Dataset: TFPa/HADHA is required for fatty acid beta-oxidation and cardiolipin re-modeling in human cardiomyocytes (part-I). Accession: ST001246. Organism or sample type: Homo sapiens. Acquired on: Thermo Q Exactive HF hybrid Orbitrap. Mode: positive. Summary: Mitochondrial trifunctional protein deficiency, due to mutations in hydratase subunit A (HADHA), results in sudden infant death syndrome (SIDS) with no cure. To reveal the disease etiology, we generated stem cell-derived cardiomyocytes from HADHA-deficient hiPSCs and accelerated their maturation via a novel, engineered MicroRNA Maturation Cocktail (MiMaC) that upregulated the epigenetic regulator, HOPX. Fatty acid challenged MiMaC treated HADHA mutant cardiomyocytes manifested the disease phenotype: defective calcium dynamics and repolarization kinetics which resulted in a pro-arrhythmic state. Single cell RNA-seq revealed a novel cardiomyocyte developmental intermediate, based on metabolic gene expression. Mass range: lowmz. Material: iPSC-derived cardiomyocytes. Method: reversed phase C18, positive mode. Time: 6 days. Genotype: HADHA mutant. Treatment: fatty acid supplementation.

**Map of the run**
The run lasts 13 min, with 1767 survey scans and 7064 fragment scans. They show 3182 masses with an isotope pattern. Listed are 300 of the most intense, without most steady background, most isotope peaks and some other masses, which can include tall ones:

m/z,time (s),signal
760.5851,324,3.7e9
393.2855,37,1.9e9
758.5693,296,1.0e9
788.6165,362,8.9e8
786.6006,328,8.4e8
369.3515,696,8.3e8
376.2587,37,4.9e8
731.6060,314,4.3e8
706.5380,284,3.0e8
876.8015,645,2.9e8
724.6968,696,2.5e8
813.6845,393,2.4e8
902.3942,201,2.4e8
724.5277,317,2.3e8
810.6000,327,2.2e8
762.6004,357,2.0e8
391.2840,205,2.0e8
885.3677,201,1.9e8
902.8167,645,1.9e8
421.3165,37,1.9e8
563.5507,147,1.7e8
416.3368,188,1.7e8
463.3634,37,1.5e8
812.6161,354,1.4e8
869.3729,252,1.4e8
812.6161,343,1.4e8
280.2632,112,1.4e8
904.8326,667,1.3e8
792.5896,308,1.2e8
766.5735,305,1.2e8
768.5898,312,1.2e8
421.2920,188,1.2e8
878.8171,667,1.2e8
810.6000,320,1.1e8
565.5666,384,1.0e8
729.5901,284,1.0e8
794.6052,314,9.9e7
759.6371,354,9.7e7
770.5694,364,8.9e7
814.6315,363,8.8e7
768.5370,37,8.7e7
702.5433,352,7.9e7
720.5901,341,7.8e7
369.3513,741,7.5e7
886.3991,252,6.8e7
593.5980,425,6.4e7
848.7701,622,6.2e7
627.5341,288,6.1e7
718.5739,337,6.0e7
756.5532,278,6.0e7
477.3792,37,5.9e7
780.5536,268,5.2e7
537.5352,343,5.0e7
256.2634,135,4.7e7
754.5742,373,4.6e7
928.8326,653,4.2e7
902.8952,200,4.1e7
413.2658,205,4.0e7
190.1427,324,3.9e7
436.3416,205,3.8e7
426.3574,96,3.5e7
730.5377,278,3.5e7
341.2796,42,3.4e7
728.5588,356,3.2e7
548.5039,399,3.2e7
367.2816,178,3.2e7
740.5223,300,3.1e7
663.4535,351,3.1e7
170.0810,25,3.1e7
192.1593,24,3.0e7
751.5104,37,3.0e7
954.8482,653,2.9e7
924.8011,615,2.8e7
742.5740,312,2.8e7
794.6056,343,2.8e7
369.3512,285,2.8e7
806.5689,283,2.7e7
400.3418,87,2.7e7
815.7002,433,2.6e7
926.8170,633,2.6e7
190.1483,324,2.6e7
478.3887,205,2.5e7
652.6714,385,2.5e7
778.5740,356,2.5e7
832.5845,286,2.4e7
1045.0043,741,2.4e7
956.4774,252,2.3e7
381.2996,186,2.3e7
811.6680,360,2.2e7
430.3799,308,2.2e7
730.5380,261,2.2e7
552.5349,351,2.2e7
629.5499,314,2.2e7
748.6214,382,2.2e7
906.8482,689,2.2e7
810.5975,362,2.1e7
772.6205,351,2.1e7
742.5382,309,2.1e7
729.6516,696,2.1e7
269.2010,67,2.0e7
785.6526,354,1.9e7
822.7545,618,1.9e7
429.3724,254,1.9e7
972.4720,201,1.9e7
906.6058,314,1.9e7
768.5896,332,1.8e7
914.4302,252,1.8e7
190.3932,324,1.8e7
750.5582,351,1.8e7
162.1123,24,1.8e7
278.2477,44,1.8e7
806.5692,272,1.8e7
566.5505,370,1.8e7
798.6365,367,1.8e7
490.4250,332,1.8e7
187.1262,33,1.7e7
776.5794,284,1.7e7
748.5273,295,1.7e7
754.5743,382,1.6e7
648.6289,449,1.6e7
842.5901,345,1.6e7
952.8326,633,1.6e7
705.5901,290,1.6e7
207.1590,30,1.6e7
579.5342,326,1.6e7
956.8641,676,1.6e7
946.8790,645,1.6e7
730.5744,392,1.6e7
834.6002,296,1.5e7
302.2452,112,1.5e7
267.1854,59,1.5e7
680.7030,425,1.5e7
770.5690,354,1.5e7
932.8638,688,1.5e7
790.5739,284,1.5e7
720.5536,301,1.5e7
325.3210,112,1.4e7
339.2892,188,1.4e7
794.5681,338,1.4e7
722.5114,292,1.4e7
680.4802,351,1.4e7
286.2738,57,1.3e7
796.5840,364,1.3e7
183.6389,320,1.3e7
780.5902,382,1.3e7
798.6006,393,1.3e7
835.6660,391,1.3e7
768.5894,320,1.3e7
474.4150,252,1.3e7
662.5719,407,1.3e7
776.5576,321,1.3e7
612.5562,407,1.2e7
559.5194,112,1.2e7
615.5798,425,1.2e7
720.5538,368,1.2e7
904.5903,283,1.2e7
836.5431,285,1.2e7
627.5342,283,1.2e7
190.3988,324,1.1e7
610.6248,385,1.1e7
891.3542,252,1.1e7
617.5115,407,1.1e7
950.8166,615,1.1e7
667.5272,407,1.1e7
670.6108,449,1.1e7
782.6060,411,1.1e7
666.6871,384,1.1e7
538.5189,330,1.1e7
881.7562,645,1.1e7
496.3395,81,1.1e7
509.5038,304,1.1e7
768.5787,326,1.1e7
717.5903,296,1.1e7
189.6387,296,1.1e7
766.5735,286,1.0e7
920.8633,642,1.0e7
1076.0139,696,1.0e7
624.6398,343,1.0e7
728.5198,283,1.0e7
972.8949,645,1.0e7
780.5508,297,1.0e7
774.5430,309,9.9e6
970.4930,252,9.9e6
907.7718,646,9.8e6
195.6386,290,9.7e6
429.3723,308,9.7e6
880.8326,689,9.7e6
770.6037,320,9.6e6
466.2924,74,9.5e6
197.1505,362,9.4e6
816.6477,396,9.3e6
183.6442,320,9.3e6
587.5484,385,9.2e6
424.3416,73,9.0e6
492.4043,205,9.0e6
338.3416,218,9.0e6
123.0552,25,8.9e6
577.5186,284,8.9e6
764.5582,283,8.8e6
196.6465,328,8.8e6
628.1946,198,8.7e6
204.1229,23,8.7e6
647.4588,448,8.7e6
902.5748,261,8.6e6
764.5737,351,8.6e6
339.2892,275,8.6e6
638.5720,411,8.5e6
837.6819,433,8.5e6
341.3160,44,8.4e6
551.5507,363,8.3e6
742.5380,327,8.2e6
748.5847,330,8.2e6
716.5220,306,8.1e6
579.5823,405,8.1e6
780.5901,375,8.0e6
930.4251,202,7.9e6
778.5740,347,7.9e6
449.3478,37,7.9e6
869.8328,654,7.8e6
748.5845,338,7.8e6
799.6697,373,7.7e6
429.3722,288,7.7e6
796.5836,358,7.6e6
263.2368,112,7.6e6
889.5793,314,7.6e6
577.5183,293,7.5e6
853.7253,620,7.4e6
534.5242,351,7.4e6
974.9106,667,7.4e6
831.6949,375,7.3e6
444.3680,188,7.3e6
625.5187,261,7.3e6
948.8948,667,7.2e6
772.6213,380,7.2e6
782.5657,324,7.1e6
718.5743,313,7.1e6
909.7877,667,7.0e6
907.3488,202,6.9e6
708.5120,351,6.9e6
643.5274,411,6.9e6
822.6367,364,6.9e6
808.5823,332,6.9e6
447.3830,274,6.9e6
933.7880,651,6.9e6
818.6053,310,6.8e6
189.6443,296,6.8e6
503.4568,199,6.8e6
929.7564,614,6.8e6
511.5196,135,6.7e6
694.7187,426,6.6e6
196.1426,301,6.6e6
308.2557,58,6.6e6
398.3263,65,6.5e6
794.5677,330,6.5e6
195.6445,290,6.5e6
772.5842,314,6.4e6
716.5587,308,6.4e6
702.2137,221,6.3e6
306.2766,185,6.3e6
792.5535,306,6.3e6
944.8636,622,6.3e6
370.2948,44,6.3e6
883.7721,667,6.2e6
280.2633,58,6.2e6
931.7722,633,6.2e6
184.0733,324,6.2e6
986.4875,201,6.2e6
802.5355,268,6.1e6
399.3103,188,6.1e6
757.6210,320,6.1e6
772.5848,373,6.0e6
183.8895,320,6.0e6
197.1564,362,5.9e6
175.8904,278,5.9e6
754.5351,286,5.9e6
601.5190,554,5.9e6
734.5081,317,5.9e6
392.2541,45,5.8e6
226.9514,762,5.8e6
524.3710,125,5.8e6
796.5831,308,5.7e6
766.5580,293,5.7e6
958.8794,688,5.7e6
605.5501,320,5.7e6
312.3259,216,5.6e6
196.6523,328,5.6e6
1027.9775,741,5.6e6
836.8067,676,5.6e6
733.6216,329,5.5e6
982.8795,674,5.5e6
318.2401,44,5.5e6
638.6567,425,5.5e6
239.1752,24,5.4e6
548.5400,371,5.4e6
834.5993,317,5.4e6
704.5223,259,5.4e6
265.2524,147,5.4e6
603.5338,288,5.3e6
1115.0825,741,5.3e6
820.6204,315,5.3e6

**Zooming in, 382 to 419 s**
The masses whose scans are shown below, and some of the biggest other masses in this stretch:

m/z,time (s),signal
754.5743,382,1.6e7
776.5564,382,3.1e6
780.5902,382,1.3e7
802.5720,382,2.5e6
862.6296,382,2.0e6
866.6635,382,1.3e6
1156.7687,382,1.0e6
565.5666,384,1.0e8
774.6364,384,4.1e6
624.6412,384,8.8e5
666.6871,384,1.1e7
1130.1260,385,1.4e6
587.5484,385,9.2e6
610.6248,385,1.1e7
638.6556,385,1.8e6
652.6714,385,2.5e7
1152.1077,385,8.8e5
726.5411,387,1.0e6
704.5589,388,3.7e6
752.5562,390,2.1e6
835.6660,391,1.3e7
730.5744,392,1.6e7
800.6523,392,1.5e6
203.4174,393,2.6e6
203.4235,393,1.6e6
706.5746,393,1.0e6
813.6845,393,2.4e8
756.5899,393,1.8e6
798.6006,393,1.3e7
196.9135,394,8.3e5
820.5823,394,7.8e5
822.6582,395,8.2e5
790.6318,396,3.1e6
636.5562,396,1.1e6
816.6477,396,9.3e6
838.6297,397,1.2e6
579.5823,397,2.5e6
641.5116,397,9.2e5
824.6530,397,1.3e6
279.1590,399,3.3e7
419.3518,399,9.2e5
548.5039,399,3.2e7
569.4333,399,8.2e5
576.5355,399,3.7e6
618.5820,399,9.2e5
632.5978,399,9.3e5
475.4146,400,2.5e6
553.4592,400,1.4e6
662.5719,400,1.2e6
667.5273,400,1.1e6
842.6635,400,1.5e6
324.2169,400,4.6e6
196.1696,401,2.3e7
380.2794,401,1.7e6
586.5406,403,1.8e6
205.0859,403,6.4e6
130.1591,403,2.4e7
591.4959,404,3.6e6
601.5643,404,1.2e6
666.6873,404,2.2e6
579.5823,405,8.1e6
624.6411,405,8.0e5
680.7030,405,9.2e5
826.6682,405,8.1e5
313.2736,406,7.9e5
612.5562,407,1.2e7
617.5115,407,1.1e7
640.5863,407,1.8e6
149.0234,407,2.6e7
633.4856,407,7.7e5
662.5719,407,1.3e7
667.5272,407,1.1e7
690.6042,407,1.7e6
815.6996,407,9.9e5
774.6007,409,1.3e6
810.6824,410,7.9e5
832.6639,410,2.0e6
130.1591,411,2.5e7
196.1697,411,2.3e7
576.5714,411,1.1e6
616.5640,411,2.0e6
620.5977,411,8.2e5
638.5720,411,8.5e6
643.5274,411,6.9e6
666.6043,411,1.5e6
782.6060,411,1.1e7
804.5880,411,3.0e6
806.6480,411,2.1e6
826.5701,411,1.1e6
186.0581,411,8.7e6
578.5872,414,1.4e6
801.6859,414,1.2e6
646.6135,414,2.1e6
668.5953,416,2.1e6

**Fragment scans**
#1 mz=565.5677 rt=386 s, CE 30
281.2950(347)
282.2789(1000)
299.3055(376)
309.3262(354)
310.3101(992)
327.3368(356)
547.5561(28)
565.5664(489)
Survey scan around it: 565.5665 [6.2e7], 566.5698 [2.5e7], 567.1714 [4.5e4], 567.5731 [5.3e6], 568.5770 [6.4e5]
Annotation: Likely N-[2-(hexadecanoylamino)ethyl]octadecanamide, CCCCCCCCCCCCCCCCCC(=O)NCCNC(=O)CCCCCCCCCCCCCCC or a close isomer (C36H72N2O2, [M+H]+). Class: Fatty Acyls.
Assigned peaks:
565.5664 C36H73N2O2+ precursor
327.3368 C20H43N2O+
310.3101 C20H40NO+
309.3262 C20H41N2+
299.3055 C18H39N2O+
282.2789 C18H36NO+
281.2950 C18H37N2+

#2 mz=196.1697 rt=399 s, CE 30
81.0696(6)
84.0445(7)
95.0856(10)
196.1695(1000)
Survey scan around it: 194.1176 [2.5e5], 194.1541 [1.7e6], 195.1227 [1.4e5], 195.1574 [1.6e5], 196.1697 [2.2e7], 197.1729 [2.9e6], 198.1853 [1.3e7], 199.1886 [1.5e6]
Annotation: Composition C12H22NO+; not identified further.
Assigned peaks:
196.1695 C12H22NO+ precursor
95.0856 C7H11+
84.0445 C4H6NO+
81.0696 C6H9+

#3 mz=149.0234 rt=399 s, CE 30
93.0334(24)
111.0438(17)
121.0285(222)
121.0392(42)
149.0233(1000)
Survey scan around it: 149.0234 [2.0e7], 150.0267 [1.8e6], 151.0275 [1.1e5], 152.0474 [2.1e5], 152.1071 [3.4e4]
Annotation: Composition C8H5O3+; not identified further.
Assigned peaks:
149.0233 C8H5O3+ precursor
121.0285 C7H5O2+ loss of CO
93.0334 C6H5O+ loss of C2O2

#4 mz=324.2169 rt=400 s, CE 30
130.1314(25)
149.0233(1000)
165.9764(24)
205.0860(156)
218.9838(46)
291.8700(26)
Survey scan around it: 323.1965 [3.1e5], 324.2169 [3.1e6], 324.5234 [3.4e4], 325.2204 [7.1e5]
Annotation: Composition C18H30NO4+; not identified further. Class: Benzene and substituted derivatives.
Assigned peaks:
149.0233 C8H5O3+

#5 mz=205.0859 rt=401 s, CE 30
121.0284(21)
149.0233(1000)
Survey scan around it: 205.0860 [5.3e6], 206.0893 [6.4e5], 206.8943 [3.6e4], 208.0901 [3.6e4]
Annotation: Composition C12H13O3+; not identified further.
Assigned peaks:
149.0233 C8H5O3+ loss of C4H8

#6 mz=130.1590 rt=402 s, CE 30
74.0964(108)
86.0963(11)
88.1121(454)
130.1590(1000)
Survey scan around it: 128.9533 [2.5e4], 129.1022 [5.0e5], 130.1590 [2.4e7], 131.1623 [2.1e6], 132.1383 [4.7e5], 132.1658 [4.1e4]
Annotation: Composition C8H20N+; not identified further.
Assigned peaks:
130.1590 C8H20N+ precursor
88.1121 C5H14N+ loss of C3H6
74.0964 C4H12N+ loss of C4H8

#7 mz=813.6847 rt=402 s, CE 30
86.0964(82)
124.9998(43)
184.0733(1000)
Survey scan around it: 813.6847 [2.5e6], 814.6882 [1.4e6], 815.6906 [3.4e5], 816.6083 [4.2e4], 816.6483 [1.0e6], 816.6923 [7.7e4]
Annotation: [M+H]+ of SM 42:2;O2, C47H93N2O6P.
Assigned peaks:
184.0733 C5H15NO4P+
124.9998 C2H6O4P+
86.0964 C5H12N+

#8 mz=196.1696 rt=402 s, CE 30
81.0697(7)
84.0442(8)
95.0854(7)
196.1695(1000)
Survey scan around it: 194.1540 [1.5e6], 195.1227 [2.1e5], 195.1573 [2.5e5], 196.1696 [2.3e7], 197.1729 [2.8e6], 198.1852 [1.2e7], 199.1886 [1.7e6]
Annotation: Composition C12H22NO+; not identified further.
Assigned peaks:
196.1695 C12H22NO+ precursor
95.0854 C7H11+
84.0442 C4H6NO+
81.0697 C6H9+

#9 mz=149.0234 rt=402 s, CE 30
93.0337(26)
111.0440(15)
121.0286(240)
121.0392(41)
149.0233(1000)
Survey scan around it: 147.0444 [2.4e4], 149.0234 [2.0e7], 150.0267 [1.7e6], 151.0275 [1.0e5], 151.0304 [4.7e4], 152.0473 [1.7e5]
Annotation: Composition C8H5O3+; not identified further.
Assigned peaks:
149.0233 C8H5O3+ precursor
121.0286 C7H5O2+ loss of CO
93.0337 C6H5O+ loss of C2O2

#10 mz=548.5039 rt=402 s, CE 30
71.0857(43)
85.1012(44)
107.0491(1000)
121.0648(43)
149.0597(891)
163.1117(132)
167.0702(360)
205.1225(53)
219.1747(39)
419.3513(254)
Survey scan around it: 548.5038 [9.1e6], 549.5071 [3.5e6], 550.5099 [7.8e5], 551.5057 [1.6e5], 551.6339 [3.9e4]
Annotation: Composition C35H66NO3+; not identified further. Class: Fatty Acyls.
Assigned peaks:
419.3513 C27H47O3+
205.1225 C13H17O2+
167.0702 C9H11O3+
163.1117 C11H15O+
149.0597 C9H9O2+
121.0648 C8H9O+
107.0491 C7H7O+
85.1012 C6H13+
71.0857 C5H11+

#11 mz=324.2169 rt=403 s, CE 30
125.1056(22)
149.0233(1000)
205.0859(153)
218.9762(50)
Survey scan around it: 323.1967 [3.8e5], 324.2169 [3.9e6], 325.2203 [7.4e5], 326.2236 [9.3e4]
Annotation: Composition C18H30NO4+; not identified further.
Possible structures for C18H26O4 [M+NH4]+ (probability):
Dipentyl phthalate, CCCCCOC(=O)c1ccccc1C(=O)OCCCCC, p=0.11
other, p=0.89
Assigned peaks:
149.0233 C8H5O3+

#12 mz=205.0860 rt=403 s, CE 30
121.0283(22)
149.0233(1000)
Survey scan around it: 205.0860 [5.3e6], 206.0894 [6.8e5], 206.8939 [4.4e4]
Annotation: Composition C12H13O3+; not identified further.
Assigned peaks:
149.0233 C8H5O3+ loss of C4H8

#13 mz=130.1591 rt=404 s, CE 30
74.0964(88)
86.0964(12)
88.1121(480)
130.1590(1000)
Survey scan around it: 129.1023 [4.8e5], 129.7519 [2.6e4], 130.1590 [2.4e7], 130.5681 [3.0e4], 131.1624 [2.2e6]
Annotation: Composition C8H20N+; not identified further. Class: Organonitrogen compounds.
Assigned peaks:
130.1590 C8H20N+ precursor
88.1121 C5H14N+ loss of C3H6
74.0964 C4H12N+ loss of C4H8

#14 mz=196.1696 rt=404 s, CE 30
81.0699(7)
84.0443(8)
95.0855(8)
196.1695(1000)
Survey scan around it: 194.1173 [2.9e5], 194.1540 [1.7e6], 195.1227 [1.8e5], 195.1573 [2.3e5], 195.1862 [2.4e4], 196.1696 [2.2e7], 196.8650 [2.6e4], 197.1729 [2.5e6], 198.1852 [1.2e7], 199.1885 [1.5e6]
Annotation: Composition C12H22NO+; not identified further.
Assigned peaks:
196.1695 C12H22NO+ precursor
95.0855 C7H11+
84.0443 C4H6NO+
81.0699 C6H9+

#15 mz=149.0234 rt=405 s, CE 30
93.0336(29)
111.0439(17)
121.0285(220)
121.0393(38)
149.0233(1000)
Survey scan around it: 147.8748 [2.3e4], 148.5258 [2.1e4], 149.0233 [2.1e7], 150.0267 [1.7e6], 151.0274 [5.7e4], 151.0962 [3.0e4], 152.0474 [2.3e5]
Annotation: Composition C8H5O3+; not identified further.
Assigned peaks:
149.0233 C8H5O3+ precursor
121.0285 C7H5O2+ loss of CO
93.0336 C6H5O+ loss of C2O2

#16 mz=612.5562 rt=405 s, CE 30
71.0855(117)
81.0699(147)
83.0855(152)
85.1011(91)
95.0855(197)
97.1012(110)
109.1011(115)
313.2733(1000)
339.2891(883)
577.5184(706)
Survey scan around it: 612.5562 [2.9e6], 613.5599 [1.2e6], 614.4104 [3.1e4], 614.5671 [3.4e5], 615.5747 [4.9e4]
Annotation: diacylglycerol; DG 16:0_18:1; C37H70O5; [M+NH4]+. Chain lengths come from the fragments; sn-positions and double-bond positions are open.
Assigned peaks:
577.5184 C37H69O4+ loss of H2O + NH3
339.2891 C21H39O3+
313.2733 C19H37O3+
109.1011 C8H13+
97.1012 C7H13+
95.0855 C7H11+
85.1011 C6H13+
83.0855 C6H11+
81.0699 C6H9+
71.0855 C5H11+

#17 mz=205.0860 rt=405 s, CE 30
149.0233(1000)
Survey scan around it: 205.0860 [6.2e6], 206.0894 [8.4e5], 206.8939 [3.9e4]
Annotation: Composition C12H13O3+; not identified further.
Assigned peaks:
149.0233 C8H5O3+ loss of C4H8

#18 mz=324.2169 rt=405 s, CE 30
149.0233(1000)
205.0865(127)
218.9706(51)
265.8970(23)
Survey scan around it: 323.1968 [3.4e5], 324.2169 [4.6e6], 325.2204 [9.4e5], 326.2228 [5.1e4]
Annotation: Composition C18H30NO4+; not identified further. Class: Benzene and substituted derivatives.
Possible structures for C18H26O4 [M+NH4]+ (probability):
Dipentyl phthalate, CCCCCOC(=O)c1ccccc1C(=O)OCCCCC, p=0.11
other, p=0.89
Assigned peaks:
149.0233 C8H5O3+

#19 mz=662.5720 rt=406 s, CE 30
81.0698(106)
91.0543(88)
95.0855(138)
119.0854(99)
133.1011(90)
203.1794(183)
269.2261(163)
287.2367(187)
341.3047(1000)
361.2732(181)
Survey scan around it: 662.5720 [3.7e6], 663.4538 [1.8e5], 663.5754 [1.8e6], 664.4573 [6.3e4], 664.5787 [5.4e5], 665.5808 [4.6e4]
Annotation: diacylglycerol; DG 18:0_20:4; C41H72O5; [M+NH4]+. Double-bond positions are not determined.
Assigned peaks:
361.2732 C23H37O3+
341.3047 C21H41O3+
287.2367 C20H31O+
269.2261 C20H29+
203.1794 C15H23+
133.1011 C10H13+
119.0854 C9H11+
95.0855 C7H11+
91.0543 C7H7+
81.0698 C6H9+

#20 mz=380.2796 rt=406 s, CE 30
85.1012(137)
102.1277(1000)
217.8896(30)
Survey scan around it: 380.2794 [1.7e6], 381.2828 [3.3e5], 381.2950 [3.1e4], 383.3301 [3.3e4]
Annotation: Composition C22H38NO4+; not identified further.
Assigned peaks:
102.1277 C6H16N+
85.1012 C6H13+

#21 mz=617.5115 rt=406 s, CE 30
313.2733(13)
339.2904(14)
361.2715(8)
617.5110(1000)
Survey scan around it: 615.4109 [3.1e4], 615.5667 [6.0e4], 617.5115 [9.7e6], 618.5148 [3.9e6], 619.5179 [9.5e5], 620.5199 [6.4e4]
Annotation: Appears at about the same time as scan 16, and the two masses fit one molecule, C37H70O5, as [M+NH4]+ there and [M+Na]+ here. That would make the ion C37H70NaO5+.
Assigned peaks:
617.5110 C37H70NaO5+ precursor
361.2715 C21H38NaO3+
313.2733 C19H37O3+

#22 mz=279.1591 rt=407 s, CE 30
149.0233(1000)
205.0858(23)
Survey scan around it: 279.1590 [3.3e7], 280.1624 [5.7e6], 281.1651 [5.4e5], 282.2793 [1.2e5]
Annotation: Tentatively Dibutyl phthalate, CCCCOC(=O)c1ccccc1C(=O)OCCCC or a related isomer (C16H22O4, [M+H]+). Class: Benzene and substituted derivatives.
Possible structures for C16H22O4 [M+H]+ (probability):
Dibutyl phthalate, CCCCOC(=O)c1ccccc1C(=O)OCCCC, p=0.44
Diisobutyl phthalate, CC(C)COC(=O)c1ccccc1C(=O)OCC(C)C, p=0.06
Octyl hydrogen phthalate, CCCCCCCCOC(=O)c1ccccc1C(=O)O, p=0.05
MEHP, CCCCC(CC)COC(=O)c1ccccc1C(=O)O, p=0.03
other, p=0.42
Assigned peaks:
149.0233 C8H5O3+

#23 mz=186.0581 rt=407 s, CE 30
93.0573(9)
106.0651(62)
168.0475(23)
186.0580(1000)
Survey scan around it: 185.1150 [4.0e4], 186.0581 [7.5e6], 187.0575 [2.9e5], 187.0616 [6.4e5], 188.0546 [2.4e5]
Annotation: Ion formula probably C8H12NO2S+. The call may need more than this one scan.
Assigned peaks:
186.0580 C8H12NO2S+ precursor
168.0475 C8H10NOS+ loss of H2O
106.0651 C7H8N+ loss of CH4O2S
93.0573 C6H7N+•

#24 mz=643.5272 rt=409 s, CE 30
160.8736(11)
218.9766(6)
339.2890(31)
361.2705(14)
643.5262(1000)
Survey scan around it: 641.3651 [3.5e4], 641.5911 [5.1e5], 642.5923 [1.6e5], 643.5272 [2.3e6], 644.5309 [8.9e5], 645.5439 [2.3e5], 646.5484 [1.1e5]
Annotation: Ion C39H72NaO5+, likely [M+Na]+ of C39H72O5; structure open. Class: Glycerolipids.
Assigned peaks:
643.5262 C39H72NaO5+ precursor
361.2705 C21H38NaO3+
339.2890 C21H39O3+

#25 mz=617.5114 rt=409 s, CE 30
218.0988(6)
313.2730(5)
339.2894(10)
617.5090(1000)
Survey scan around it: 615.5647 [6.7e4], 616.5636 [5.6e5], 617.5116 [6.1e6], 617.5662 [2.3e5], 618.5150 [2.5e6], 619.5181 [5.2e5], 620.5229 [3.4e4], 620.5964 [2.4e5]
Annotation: Comes out with scan 16, and together they fit one molecule, C37H70O5, as [M+NH4]+ there and [M+Na]+ here. The ion is then C37H70NaO5+.
Assigned peaks:
617.5090 C37H70NaO5+ precursor
339.2894 C21H39O3+
313.2730 C19H37O3+

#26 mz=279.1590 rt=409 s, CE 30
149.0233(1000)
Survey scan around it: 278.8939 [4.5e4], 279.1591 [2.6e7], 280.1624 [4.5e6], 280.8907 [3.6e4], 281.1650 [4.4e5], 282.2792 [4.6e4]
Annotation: Tentatively Dibutyl phthalate, CCCCOC(=O)c1ccccc1C(=O)OCCCC or a related isomer (C16H22O4, [M+H]+).
Possible structures for C16H22O4 [M+H]+ (probability):
Dibutyl phthalate, CCCCOC(=O)c1ccccc1C(=O)OCCCC, p=0.44
Diisobutyl phthalate, CC(C)COC(=O)c1ccccc1C(=O)OCC(C)C, p=0.06
Octyl hydrogen phthalate, CCCCCCCCOC(=O)c1ccccc1C(=O)O, p=0.05
other, p=0.45
Assigned peaks:
149.0233 C8H5O3+

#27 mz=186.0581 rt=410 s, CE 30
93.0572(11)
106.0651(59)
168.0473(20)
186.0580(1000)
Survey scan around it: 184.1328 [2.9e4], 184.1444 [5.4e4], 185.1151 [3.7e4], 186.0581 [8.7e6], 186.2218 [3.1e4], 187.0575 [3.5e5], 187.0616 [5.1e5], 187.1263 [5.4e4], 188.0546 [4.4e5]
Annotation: Ion formula probably C8H12NO2S+. The call may need more than this one scan.
Assigned peaks:
186.0580 C8H12NO2S+ precursor
168.0473 C8H10NOS+ loss of H2O
106.0651 C7H8N+ loss of CH4O2S
93.0572 C6H7N+•

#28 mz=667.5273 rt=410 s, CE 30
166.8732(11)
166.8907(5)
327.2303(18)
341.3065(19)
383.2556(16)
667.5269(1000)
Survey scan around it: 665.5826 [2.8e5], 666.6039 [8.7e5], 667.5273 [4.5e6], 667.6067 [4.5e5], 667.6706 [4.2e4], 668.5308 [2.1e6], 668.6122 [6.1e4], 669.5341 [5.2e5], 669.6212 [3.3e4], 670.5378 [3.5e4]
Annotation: Appears at about the same time as scan 19, and together they fit one molecule, C41H72O5, as [M+NH4]+ there and [M+Na]+ here. The ion is then C41H72NaO5+.

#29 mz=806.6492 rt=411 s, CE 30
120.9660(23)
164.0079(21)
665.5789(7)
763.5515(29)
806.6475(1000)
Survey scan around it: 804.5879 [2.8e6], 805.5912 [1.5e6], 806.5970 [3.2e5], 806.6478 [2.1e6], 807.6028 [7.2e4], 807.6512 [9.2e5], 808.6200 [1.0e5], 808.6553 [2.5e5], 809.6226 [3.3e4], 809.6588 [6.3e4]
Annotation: Ion formula probably C46H89NNaO8+. Another ion of the same compound would help confirm this.

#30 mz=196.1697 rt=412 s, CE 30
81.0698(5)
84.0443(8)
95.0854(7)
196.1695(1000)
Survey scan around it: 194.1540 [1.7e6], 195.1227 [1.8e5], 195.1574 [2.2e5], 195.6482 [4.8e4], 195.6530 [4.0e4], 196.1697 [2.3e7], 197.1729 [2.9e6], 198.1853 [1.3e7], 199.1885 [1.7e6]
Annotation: Composition C12H22NO+; not identified further.
Assigned peaks:
196.1695 C12H22NO+ precursor
95.0854 C7H11+
84.0443 C4H6NO+
81.0698 C6H9+

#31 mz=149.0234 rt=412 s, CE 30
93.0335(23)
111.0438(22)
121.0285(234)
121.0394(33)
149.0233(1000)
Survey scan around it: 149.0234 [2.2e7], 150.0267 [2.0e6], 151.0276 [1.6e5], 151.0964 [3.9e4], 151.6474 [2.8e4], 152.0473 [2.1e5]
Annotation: Composition C8H5O3+; not identified further.
Assigned peaks:
149.0233 C8H5O3+ precursor
121.0285 C7H5O2+ loss of CO
93.0335 C6H5O+ loss of C2O2

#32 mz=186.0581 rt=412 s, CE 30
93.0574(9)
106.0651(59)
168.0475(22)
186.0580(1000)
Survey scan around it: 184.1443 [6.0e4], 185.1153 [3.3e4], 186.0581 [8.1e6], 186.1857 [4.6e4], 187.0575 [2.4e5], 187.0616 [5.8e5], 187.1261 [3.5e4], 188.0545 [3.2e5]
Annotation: Ion formula probably C8H12NO2S+. The call may need more than this one scan.
Assigned peaks:
186.0580 C8H12NO2S+ precursor
168.0475 C8H10NOS+ loss of H2O
106.0651 C7H8N+ loss of CH4O2S
93.0574 C6H7N+•

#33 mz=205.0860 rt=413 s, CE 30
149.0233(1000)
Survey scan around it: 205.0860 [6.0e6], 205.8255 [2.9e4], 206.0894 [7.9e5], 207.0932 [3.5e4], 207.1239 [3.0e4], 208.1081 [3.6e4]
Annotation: Composition C12H13O3+; not identified further.
Assigned peaks:
149.0233 C8H5O3+ loss of C4H8

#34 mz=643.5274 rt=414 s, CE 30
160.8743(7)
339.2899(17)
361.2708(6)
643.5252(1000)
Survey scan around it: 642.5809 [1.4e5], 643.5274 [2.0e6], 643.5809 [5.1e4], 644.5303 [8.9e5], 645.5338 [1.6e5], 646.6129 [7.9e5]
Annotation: Ion C39H72NaO5+, likely [M+Na]+ of C39H72O5; structure open. Class: Glycerolipids.
Assigned peaks:
643.5252 C39H72NaO5+ precursor
361.2708 C21H38NaO3+
339.2899 C21H39O3+

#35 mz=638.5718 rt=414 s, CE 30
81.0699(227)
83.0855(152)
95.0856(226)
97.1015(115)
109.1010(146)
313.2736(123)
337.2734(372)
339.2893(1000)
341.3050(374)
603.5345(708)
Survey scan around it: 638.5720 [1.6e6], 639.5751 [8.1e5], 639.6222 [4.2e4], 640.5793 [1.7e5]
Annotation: Elutes with scan 24, and the two masses fit one molecule, C39H72O5, as [M+Na]+ there and [M+NH4]+ here. Lipid: DG 36:2 (C39H72O5, [M+NH4]+). Sum composition; the individual chains are not resolved.
Assigned peaks:
603.5345 C39H71O4+ loss of H2O + NH3
341.3050 C21H41O3+
339.2893 C21H39O3+
337.2734 C21H37O3+
313.2736 C19H37O3+
109.1010 C8H13+
97.1015 C7H13+
95.0856 C7H11+
83.0855 C6H11+
81.0699 C6H9+

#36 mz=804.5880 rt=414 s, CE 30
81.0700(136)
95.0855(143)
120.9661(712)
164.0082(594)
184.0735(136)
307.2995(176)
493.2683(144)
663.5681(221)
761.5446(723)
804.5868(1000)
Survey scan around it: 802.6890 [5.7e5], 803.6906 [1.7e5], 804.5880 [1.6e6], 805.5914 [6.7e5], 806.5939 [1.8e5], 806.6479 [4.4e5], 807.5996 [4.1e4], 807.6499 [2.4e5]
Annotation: Ion formula probably C45H84NNaO7P+. Class: Glycerophospholipids.
Assigned peaks:
804.5868 C45H84NNaO7P+ precursor
761.5446 C43H79NaO7P+ loss of C2H5N
663.5681 C43H76NaO3+
493.2683 C25H43NaO6P+
307.2995 C21H39O+
164.0082 C2H8NNaO4P+
95.0855 C7H11+
81.0700 C6H9+

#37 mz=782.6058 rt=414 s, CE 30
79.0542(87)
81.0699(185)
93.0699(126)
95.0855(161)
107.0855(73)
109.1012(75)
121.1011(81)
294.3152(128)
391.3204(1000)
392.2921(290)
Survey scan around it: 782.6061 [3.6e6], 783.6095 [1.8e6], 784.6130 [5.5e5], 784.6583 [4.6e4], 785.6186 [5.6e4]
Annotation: Appears at about the same time as scan 36, and the two masses fit one molecule, C45H84NO7P, as [M+Na]+ there and [M+H]+ here. So this ion is probably C45H85NO7P+.
Assigned peaks:
392.2921 C20H43NO4P+
391.3204 C25H43O3+
294.3152 C20H40N+
121.1011 C9H13+
109.1012 C8H13+
107.0855 C8H11+
95.0855 C7H11+
93.0699 C7H9+
81.0699 C6H9+
79.0542 C6H7+

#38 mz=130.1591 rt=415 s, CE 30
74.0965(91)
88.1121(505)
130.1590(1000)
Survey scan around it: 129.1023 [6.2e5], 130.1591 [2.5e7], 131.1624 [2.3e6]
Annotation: Composition C8H20N+; not identified further. Class: Organonitrogen compounds.
Assigned peaks:
130.1590 C8H20N+ precursor
88.1121 C5H14N+ loss of C3H6
74.0965 C4H12N+ loss of C4H8

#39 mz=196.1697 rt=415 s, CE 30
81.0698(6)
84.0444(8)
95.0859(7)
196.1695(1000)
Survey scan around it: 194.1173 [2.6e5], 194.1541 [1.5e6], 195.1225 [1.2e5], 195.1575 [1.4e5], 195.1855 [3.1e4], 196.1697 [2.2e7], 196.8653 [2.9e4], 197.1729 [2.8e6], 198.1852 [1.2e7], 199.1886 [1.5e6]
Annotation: Composition C12H22NO+; not identified further.
Assigned peaks:
196.1695 C12H22NO+ precursor
95.0859 C7H11+
84.0444 C4H6NO+
81.0698 C6H9+

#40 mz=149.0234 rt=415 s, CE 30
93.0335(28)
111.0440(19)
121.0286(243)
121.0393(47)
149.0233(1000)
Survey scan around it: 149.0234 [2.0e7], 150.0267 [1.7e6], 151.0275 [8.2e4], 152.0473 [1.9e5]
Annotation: Composition C8H5O3+; not identified further.
Assigned peaks:
149.0233 C8H5O3+ precursor
121.0286 C7H5O2+ loss of CO
93.0335 C6H5O+ loss of C2O2

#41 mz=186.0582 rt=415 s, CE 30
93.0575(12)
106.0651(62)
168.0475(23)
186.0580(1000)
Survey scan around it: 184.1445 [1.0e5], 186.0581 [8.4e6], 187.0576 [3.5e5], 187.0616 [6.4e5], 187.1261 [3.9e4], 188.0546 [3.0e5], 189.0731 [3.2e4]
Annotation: Ion formula probably C8H12NO2S+. The call may need more than this one scan.
Assigned peaks:
186.0580 C8H12NO2S+ precursor
168.0475 C8H10NOS+ loss of H2O
106.0651 C7H8N+ loss of CH4O2S
93.0575 C6H7N+•

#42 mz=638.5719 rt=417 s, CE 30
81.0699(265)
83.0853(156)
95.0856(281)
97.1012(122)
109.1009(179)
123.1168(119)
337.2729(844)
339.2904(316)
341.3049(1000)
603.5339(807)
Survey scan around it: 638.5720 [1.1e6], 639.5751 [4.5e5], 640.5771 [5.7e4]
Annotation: Appears at about the same time as scan 24, and together they fit one molecule, C39H72O5, as [M+Na]+ there and [M+NH4]+ here. Lipid: DG 36:2 (C39H72O5, [M+NH4]+). Only the total of carbons and double bonds is known.
Assigned peaks:
603.5339 C39H71O4+ loss of H2O + NH3
341.3049 C21H41O3+
337.2729 C21H37O3+
123.1168 C9H15+
109.1009 C8H13+
97.1012 C7H13+
95.0856 C7H11+
83.0853 C6H11+
81.0699 C6H9+

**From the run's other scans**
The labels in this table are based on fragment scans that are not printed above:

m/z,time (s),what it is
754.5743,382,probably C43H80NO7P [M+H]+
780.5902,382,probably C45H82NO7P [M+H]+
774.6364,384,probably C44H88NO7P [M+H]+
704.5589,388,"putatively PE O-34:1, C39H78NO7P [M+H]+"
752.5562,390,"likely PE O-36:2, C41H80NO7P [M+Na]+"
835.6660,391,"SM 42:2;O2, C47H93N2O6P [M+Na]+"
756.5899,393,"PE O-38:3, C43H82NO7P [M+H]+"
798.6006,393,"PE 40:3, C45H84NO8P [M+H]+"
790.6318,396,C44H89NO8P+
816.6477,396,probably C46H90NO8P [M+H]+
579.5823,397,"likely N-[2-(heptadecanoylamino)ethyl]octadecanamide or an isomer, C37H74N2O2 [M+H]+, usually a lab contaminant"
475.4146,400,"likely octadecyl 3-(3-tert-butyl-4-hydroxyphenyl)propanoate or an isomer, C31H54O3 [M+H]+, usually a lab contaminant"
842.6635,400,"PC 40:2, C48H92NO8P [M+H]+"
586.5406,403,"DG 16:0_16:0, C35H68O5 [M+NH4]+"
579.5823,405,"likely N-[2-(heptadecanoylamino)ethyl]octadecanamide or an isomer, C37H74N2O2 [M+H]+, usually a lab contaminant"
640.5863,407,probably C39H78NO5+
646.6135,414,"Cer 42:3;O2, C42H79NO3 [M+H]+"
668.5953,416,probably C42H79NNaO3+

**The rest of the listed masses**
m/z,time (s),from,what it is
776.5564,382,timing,probably [M+Na]+ of the molecule that gives 754.5743 (C43H80NO7P)
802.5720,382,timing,probably [M+Na]+ of the molecule that gives 780.5902 (C45H82NO7P)
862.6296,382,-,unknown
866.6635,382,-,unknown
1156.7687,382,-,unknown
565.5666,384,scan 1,"likely N-[2-(hexadecanoylamino)ethyl]octadecanamide or an isomer, C36H72N2O2 [M+H]+, usually a lab contaminant"
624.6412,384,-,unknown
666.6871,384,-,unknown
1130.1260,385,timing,"probably [2M+H]+ of the molecule that gives 565.5666 (likely N-[2-(hexadecanoylamino)ethyl]octadecanamide or an isomer), usually a lab contaminant"
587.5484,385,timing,"probably [M+Na]+ of the molecule that gives 565.5666 (likely N-[2-(hexadecanoylamino)ethyl]octadecanamide or an isomer), usually a lab contaminant"
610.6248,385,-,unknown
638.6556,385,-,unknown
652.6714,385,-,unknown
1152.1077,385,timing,"probably [2M+Na]+ of the molecule that gives 565.5666 (likely N-[2-(hexadecanoylamino)ethyl]octadecanamide or an isomer), usually a lab contaminant"
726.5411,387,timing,probably [M+Na]+ of the molecule that gives 704.5589 (putatively PE O-34:1)
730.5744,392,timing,probably [M+H]+ of the molecule that gives 752.5562 (likely PE O-36:2)
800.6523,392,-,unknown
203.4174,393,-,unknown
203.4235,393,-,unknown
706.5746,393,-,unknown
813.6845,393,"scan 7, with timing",probably [M+H]+ of the molecule that gives 835.6660 (SM 42:2;O2)
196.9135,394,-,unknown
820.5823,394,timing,probably [M+Na]+ of the molecule that gives 798.6006 (PE 40:3)
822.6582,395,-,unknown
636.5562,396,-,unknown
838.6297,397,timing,probably [M+Na]+ of the molecule that gives 816.6477 (C46H90NO8P)
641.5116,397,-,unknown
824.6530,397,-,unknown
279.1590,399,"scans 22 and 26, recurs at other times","tentatively Dibutyl phthalate or an isomer, C16H22O4 [M+H]+, usually a lab contaminant (perhaps background, or a peak's tail)"
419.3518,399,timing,probably an in-source fragment of the molecule that gives 548.5039 (C35H62O3)
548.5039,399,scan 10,"C35H66NO3+, which with 553.4592, 569.4333 and 419.3518 fits [M+NH4]+ of C35H62O3"
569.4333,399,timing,probably [M+K]+ of the molecule that gives 548.5039 (C35H62O3)
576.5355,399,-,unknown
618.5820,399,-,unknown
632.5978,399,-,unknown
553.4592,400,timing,probably [M+Na]+ of the molecule that gives 548.5039 (C35H62O3)
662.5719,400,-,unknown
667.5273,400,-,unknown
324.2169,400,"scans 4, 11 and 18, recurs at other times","C18H30NO4+ (perhaps background, or a peak's tail)"
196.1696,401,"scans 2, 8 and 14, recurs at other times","C12H22NO+ (perhaps background, or a peak's tail)"
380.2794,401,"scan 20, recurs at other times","C22H38NO4+ (perhaps background, or a peak's tail)"
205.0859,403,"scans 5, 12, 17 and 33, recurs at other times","C12H13O3+ (perhaps background, or a peak's tail)"
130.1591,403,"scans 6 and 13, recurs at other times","C8H20N+ (perhaps background, or a peak's tail)"
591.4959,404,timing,probably [M+Na]+ of the molecule that gives 586.5406 (DG 16:0_16:0)
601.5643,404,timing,"probably [M+Na]+ of the molecule that gives 579.5823 (C37H74N2O2), usually a lab contaminant"
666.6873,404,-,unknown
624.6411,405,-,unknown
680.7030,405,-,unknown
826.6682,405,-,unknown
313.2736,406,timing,probably an in-source fragment of the molecule that gives 612.5562 (DG 16:0_18:1)
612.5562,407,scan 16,"DG 16:0_18:1, C37H70O5 [M+NH4]+"
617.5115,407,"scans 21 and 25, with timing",probably [M+Na]+ of the molecule that gives 612.5562 (DG 16:0_18:1)
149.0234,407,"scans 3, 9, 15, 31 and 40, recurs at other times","C8H5O3+ (perhaps background, or a peak's tail)"
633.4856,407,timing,probably [M+K]+ of the molecule that gives 612.5562 (DG 16:0_18:1)
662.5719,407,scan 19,"DG 18:0_20:4, C41H72O5 [M+NH4]+"
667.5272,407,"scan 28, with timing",probably [M+Na]+ of the molecule that gives 662.5719 (DG 18:0_20:4)
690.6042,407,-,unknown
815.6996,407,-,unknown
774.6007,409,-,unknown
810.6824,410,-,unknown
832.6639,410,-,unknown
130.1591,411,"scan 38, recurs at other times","C8H20N+ (perhaps background, or a peak's tail)"
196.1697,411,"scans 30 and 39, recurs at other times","C12H22NO+ (perhaps background, or a peak's tail)"
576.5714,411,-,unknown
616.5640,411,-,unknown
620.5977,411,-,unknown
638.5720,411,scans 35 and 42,"DG 36:2, C39H72O5 [M+NH4]+"
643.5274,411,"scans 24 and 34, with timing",probably [M+Na]+ of the molecule that gives 638.5720 (DG 36:2)
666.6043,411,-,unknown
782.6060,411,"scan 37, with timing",probably [M+H]+ of the molecule that gives 804.5880 (tentatively C45H84NO7P)
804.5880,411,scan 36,"tentatively C45H84NNaO7P+, which with 782.6060 and 826.5701 fits [M+Na]+ of C45H84NO7P"
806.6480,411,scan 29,tentatively C46H89NNaO8+
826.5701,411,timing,probably [M+2Na-H]+ of the molecule that gives 804.5880 (tentatively C45H84NO7P)
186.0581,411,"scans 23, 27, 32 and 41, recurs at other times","tentatively C8H12NO2S+ (perhaps background, or a peak's tail)"
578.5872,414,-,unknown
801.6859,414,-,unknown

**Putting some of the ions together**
- At 382 s, 2 masses probably come from one molecule, C43H80NO7P: 754.5743 [M+H]+ and 776.5564 [M+Na]+.
- At 382 s, 2 masses probably come from one molecule, C45H82NO7P: 780.5902 [M+H]+ and 802.5720 [M+Na]+.
- At 384 s, 4 masses probably come from one molecule, likely N-[2-(hexadecanoylamino)ethyl]octadecanamide or an isomer (C36H72N2O2), usually a lab contaminant: 565.5666 [M+H]+, 587.5484 [M+Na]+, 1130.1260 [2M+H]+ and 1152.1077 [2M+Na]+.
- At 388 s, 2 masses probably come from one molecule, putatively PE O-34:1 (C39H78NO7P): 704.5589 [M+H]+ and 726.5411 [M+Na]+.
- At 390 s, 2 masses probably come from one molecule, likely PE O-36:2 (C41H80NO7P): 752.5562 [M+Na]+ and 730.5744 [M+H]+.
- At 391 s, 2 masses probably come from one molecule, SM 42:2;O2 (C47H93N2O6P): 835.6660 [M+Na]+ and 813.6845 [M+H]+.
- At 393 s, 2 masses probably come from one molecule, PE 40:3 (C45H84NO8P): 798.6006 [M+H]+ and 820.5823 [M+Na]+.
- At 396 s, 2 masses probably come from one molecule, C46H90NO8P: 816.6477 [M+H]+ and 838.6297 [M+Na]+.
- At 399 s, 4 masses probably come from one molecule, C35H62O3: 548.5039 [M+NH4]+, 553.4592 [M+Na]+, 569.4333 [M+K]+ and 419.3518 fragment.
- At 403 s, 2 masses probably come from one molecule, DG 16:0_16:0 (C35H68O5): 586.5406 [M+NH4]+ and 591.4959 [M+Na]+.
- At 405 s, 2 masses probably come from one molecule, likely N-[2-(heptadecanoylamino)ethyl]octadecanamide or an isomer (C37H74N2O2), usually a lab contaminant: 579.5823 [M+H]+ and 601.5643 [M+Na]+.
- At 407 s, 4 masses probably come from one molecule, DG 16:0_18:1 (C37H70O5): 612.5562 [M+NH4]+, 617.5115 [M+Na]+, 633.4856 [M+K]+ and 313.2736 fragment.
- At 407 s, 2 masses probably come from one molecule, DG 18:0_20:4 (C41H72O5): 662.5719 [M+NH4]+ and 667.5272 [M+Na]+.
- At 411 s, 2 masses probably come from one molecule, DG 36:2 (C39H72O5): 638.5720 [M+NH4]+ and 643.5274 [M+Na]+.
- At 411 s, 3 masses probably come from one molecule, C45H84NO7P: 804.5880 [M+Na]+, 782.6060 [M+H]+ and 826.5701 [M+2Na-H]+.